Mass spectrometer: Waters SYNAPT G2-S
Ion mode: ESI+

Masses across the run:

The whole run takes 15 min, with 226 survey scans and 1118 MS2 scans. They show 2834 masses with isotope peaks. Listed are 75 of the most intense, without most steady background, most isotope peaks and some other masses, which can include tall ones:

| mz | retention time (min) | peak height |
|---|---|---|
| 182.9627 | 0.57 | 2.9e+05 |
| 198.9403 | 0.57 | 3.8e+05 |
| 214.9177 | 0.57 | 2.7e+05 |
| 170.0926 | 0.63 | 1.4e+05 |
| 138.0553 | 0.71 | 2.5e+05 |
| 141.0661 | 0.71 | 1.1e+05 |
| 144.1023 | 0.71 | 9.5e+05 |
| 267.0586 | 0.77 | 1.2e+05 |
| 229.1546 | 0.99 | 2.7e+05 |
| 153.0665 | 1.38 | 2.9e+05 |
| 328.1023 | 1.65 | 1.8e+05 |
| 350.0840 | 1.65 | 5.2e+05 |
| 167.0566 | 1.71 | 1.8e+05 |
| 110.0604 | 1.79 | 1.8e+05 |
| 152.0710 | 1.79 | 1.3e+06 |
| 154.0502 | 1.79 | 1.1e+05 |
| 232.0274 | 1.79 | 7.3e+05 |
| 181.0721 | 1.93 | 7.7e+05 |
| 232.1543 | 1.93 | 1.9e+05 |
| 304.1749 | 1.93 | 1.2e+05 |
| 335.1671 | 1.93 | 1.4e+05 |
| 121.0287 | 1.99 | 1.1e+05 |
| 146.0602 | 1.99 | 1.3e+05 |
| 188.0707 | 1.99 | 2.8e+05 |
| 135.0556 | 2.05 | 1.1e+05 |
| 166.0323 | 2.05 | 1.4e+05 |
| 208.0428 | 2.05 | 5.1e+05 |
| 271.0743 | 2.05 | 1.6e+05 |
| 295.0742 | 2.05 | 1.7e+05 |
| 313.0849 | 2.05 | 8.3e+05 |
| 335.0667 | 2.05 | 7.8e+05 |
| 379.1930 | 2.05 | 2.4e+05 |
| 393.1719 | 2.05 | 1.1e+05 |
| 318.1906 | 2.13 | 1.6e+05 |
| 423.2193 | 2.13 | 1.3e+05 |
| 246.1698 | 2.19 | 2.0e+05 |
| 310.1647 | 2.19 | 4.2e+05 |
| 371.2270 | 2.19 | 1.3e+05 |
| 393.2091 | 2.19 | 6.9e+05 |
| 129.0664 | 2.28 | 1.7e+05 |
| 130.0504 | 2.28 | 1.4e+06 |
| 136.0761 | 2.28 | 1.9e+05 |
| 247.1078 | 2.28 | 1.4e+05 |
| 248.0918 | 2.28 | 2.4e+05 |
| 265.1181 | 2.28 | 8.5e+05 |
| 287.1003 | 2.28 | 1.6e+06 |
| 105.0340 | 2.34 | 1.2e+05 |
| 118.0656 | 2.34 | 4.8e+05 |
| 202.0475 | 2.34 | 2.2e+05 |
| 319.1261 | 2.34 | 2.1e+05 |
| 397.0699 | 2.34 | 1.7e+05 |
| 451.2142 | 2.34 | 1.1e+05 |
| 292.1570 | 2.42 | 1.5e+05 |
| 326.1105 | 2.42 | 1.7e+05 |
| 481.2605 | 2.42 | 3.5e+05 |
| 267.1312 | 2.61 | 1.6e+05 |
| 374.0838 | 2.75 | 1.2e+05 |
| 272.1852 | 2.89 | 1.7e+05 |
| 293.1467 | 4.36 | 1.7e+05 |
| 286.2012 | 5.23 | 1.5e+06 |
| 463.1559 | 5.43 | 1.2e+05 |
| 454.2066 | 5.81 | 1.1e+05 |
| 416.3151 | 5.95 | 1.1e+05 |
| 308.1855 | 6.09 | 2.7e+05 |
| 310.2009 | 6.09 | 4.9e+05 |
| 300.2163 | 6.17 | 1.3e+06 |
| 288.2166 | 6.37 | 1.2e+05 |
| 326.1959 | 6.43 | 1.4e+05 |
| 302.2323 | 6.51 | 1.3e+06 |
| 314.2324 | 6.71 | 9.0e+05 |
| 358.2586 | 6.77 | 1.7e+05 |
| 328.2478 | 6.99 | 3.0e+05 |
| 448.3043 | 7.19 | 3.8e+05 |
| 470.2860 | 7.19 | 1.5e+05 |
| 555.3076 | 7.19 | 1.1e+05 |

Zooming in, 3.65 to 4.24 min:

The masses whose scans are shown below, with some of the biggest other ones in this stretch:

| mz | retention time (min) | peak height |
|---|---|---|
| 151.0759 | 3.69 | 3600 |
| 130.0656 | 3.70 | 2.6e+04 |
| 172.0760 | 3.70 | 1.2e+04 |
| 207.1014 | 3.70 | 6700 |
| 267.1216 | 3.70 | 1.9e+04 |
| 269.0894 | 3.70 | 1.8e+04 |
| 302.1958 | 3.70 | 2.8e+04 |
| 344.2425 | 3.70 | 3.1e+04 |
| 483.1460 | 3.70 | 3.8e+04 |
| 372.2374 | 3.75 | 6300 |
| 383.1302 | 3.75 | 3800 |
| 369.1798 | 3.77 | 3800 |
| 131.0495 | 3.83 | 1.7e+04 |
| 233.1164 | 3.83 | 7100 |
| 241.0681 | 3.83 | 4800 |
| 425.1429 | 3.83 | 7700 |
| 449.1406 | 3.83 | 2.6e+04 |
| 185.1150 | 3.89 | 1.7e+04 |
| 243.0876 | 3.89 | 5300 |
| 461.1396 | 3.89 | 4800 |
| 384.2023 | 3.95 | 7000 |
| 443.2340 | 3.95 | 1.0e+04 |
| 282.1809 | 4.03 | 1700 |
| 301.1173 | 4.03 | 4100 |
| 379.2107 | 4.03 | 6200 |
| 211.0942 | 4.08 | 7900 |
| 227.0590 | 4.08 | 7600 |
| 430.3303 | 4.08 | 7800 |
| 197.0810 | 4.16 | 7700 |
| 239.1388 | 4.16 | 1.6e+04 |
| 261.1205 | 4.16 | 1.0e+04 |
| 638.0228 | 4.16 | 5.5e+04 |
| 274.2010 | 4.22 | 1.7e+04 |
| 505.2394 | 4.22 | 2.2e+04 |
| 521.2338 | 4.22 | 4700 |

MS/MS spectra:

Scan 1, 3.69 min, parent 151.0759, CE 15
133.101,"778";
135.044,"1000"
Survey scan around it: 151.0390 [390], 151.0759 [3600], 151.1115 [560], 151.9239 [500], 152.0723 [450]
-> Likely formula C9H10O2 ([M+H]+, ion C9H11O2+). A better scan would help confirm this.
Peaks: 135.044 = C8H7O2+ (CH4 lost)
Ranked candidates for C9H10O2 [M+H]+: 4-Allylpyrocatechol, C=CCc1ccc(O)c(O)c1, p=0.39; 4-vinyl-3-methoxyphenol, C=Cc1ccc(O)cc1OC, p=0.04; 4-ethenoxy-2-methylphenol, C=COc1ccc(O)c(C)c1, p=0.03; not listed, p=0.54

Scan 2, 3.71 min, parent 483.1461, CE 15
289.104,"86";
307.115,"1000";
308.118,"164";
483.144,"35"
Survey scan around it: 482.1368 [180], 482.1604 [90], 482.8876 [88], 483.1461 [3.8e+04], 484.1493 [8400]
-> Ion formula probably C20H28NaO12+.
Peaks: 483.144 = C20H28NaO12+ precursor; 307.115 = C14H20NaO6+; 289.104 = C14H18NaO5+

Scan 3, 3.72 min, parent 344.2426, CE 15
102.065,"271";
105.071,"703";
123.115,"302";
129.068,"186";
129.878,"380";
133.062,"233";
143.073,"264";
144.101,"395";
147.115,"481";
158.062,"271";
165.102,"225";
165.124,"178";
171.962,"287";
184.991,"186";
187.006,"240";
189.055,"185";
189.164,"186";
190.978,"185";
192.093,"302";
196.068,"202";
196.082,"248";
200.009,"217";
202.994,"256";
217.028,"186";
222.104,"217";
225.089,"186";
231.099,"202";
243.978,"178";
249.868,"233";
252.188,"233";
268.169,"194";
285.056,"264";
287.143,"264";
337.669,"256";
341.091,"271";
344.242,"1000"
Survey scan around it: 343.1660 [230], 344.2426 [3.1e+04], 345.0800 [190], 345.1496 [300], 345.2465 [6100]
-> By mass alone: 105.071 C8H9+, 102.065 C3H8N3O+.

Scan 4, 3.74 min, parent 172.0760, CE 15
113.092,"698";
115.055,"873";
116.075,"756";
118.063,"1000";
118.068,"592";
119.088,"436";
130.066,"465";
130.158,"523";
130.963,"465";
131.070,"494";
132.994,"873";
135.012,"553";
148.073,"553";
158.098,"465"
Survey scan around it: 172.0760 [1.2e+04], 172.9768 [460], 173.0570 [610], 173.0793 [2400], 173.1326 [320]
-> Composition C11H10NO+; not identified further. A better scan would help confirm this. Some main peaks are unassigned, so the spectrum may be mixed.

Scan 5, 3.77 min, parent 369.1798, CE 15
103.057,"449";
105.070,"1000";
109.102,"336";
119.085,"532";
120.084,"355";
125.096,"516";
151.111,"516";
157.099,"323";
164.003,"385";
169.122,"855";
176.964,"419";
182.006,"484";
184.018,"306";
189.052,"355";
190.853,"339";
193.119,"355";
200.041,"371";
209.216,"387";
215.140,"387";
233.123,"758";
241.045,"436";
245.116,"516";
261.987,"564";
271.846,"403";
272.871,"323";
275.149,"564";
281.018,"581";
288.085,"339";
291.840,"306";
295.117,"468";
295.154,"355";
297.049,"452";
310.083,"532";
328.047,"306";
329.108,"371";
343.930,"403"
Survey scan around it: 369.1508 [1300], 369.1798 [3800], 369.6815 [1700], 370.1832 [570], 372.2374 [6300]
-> Ion formula probably C21H25N2O4+. Some main peaks are unassigned, so the spectrum may be mixed. The spectrum may be mixed.

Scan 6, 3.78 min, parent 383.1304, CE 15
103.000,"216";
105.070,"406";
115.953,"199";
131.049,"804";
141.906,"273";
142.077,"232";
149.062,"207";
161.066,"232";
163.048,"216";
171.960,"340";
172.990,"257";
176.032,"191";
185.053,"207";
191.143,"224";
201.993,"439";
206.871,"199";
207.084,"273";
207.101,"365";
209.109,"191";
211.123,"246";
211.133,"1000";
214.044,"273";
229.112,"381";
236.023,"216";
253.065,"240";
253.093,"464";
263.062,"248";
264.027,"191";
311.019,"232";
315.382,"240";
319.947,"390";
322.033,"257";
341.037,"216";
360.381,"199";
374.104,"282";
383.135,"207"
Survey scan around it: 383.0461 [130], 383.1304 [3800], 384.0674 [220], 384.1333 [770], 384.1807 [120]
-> Ion formula probably C16H24NaO9+. A better scan would help confirm this. Some main peaks are unassigned, so the spectrum may be mixed.

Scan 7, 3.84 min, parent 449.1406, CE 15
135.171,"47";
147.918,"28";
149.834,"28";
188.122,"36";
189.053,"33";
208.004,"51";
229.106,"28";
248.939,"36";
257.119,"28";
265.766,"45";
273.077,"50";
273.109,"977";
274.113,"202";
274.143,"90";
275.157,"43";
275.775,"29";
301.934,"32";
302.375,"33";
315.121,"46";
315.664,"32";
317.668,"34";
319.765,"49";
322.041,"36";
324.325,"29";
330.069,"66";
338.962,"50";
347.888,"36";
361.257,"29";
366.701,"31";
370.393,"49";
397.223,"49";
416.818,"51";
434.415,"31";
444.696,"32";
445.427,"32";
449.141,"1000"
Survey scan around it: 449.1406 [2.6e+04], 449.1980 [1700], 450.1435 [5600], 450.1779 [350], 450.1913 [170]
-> Likely formula C20H26O10 ([M+Na]+, ion C20H26NaO10+). A better scan would help confirm this.
Peaks: 449.141 = C20H26NaO10+ precursor; 273.109 = C14H18NaO4+; 273.077 = C15H13O5+

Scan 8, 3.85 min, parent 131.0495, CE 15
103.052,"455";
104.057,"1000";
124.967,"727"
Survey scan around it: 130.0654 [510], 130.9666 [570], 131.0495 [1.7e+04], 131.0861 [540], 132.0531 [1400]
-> Ion formula probably C9H7O+. Some main peaks are unassigned, so the spectrum may be mixed.

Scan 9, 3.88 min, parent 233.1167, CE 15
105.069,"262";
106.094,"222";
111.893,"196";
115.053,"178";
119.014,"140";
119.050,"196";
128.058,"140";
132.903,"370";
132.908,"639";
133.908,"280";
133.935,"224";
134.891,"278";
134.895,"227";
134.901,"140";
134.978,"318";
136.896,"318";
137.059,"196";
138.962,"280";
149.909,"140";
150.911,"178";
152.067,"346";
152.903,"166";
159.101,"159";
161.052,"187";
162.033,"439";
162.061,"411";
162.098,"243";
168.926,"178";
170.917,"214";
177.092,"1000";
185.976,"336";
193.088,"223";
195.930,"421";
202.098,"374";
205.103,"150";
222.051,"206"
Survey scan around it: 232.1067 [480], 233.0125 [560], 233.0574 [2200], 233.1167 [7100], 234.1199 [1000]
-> Ion formula probably C14H17O3+. A better scan would help confirm this. Some main peaks are unassigned, so the spectrum may be mixed.

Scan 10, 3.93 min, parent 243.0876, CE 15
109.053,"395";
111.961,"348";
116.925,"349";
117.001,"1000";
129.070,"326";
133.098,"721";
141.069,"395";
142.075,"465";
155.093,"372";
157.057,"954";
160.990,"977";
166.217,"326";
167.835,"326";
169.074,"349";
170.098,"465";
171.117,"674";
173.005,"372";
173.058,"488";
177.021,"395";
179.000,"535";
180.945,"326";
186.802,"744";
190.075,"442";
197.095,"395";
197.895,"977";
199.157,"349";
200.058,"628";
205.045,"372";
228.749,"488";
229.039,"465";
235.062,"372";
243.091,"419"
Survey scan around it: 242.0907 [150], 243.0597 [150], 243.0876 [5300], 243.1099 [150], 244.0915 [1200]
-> Composition C12H11N4O2+; not identified further. A better scan would help confirm this. Some main peaks are unassigned, so the spectrum may be mixed.

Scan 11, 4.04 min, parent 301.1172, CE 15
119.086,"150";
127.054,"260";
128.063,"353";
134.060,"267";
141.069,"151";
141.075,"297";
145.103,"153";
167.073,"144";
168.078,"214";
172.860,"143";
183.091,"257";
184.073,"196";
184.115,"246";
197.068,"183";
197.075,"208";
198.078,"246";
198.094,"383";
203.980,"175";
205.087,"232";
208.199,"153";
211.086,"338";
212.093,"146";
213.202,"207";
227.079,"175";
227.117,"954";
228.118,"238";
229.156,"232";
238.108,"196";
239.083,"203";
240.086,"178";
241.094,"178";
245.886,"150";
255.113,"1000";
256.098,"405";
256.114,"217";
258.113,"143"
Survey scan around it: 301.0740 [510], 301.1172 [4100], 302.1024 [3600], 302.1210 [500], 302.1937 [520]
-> Ion formula probably C16H17N2O4+. A better scan would help confirm this.
Peaks: 258.113 = C15H16NO3+ (HNCO lost); 256.098 = C15H14NO3+ (CH3NO lost); 255.113 = C15H15N2O2+ (CH2O2 lost); 239.083 = C14H11N2O2+ (C2H6O2 lost); 227.117 = C14H15N2O+ (C2H2O3 lost); 212.093 = C10H14NO4+ (C6H3N lost); 211.086 = C13H11N2O+ (C3H6O3 lost); 205.087 = C12H13O3+ (C4H4N2O lost); 198.078 = C9H12NO4+; 183.091 = C12H11N2+; 141.069 = C11H9+; 134.060 = C8H8NO+; 127.054 = C10H7+; 119.086 = C9H11+

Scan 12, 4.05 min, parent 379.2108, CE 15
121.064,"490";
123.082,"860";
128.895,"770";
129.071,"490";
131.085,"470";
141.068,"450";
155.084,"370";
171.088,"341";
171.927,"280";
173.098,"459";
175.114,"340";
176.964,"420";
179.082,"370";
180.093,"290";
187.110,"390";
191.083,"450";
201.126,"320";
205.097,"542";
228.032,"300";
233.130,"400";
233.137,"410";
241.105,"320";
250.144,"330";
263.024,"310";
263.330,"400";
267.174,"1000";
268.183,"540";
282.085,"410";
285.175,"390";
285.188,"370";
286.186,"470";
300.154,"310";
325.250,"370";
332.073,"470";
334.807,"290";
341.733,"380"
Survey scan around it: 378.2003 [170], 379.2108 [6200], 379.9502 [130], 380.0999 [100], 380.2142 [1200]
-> Ion formula probably C21H31O6+. A better scan would help confirm this. Some main peaks are unassigned, so the spectrum may be mixed.

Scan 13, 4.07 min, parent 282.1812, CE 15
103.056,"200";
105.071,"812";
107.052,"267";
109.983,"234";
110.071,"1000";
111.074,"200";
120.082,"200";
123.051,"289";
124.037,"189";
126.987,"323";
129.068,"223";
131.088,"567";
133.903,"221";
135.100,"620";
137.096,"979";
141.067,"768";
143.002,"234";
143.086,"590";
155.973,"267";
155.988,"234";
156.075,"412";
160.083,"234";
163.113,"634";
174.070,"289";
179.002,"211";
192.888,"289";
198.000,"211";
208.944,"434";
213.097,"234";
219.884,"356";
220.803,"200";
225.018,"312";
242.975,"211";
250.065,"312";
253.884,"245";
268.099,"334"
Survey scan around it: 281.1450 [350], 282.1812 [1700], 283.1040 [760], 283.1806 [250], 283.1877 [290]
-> By mass alone: 143.086 C11H11+, 135.100 C6H15O3+, 105.071 C8H9+. Ranked ion formulas (unconfirmed): C14H24N3O3+ 0.11.

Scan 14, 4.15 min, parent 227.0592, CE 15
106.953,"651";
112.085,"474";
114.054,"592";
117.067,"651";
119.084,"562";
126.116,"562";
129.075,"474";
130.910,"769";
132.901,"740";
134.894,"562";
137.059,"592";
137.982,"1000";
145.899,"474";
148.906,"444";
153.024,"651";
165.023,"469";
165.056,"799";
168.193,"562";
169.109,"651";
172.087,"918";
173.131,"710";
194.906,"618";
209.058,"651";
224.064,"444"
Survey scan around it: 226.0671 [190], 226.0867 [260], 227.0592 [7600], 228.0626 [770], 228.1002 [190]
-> Ion formula probably C8H11N4O2S+. A better scan would help confirm this. Some main peaks are unassigned, so the spectrum may be mixed.

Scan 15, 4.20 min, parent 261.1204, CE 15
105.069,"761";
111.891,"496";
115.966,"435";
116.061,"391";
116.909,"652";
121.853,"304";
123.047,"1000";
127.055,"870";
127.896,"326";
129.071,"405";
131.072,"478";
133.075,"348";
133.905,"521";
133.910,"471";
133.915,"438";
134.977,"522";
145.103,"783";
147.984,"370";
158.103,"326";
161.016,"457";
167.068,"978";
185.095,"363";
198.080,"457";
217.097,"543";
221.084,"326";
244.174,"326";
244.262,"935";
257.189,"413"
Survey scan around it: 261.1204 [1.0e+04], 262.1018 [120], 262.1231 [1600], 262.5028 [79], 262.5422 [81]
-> Composition C12H18N2NaO3+; not identified further. This ion alone may not settle the call. Some main peaks are unassigned, so the spectrum may be mixed.

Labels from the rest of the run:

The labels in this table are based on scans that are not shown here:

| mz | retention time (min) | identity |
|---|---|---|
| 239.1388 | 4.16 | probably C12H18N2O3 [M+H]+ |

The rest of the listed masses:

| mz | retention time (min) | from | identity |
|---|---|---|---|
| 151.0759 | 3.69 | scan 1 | probably C9H10O2 [M+H]+ |
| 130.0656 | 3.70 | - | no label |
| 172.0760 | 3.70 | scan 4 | probably C11H10NO+ (the spectrum may be mixed) |
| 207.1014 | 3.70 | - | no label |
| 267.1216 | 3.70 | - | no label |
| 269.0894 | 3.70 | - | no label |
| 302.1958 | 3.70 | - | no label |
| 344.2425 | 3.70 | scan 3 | no label |
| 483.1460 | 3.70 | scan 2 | tentatively C20H28NaO12+ |
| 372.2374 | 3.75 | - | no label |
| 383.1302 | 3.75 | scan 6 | tentatively C16H24NaO9+ (the spectrum may be mixed) |
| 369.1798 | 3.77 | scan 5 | tentatively C21H25N2O4+ (the spectrum may be mixed) |
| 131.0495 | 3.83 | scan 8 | tentatively C9H7O+ (the spectrum may be mixed) |
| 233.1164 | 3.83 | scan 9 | tentatively C14H17O3+ (the spectrum may be mixed) |
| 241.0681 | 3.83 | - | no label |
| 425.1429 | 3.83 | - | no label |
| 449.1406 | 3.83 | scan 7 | probably C20H26O10 [M+Na]+ |
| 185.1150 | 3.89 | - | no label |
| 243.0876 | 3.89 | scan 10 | probably C12H11N4O2+ (the spectrum may be mixed) |
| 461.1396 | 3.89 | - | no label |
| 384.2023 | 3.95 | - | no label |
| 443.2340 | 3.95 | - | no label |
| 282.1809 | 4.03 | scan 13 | no label |
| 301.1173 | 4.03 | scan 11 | tentatively C16H17N2O4+ |
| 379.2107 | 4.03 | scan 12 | tentatively C21H31O6+ (the spectrum may be mixed) |
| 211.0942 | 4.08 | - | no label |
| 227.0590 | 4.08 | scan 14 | tentatively C8H11N4O2S+ (the spectrum may be mixed) |
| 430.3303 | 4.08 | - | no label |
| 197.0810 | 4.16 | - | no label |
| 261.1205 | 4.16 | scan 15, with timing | probably [M+Na]+ of the molecule that gives 239.1388 (C12H18N2O3) |
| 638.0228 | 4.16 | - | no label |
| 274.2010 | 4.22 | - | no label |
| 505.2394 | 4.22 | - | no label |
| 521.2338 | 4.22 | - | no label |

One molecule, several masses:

- At 4.16 min, 2 masses probably come from one molecule, C12H18N2O3: 239.1388 [M+H]+ and 261.1205 [M+Na]+.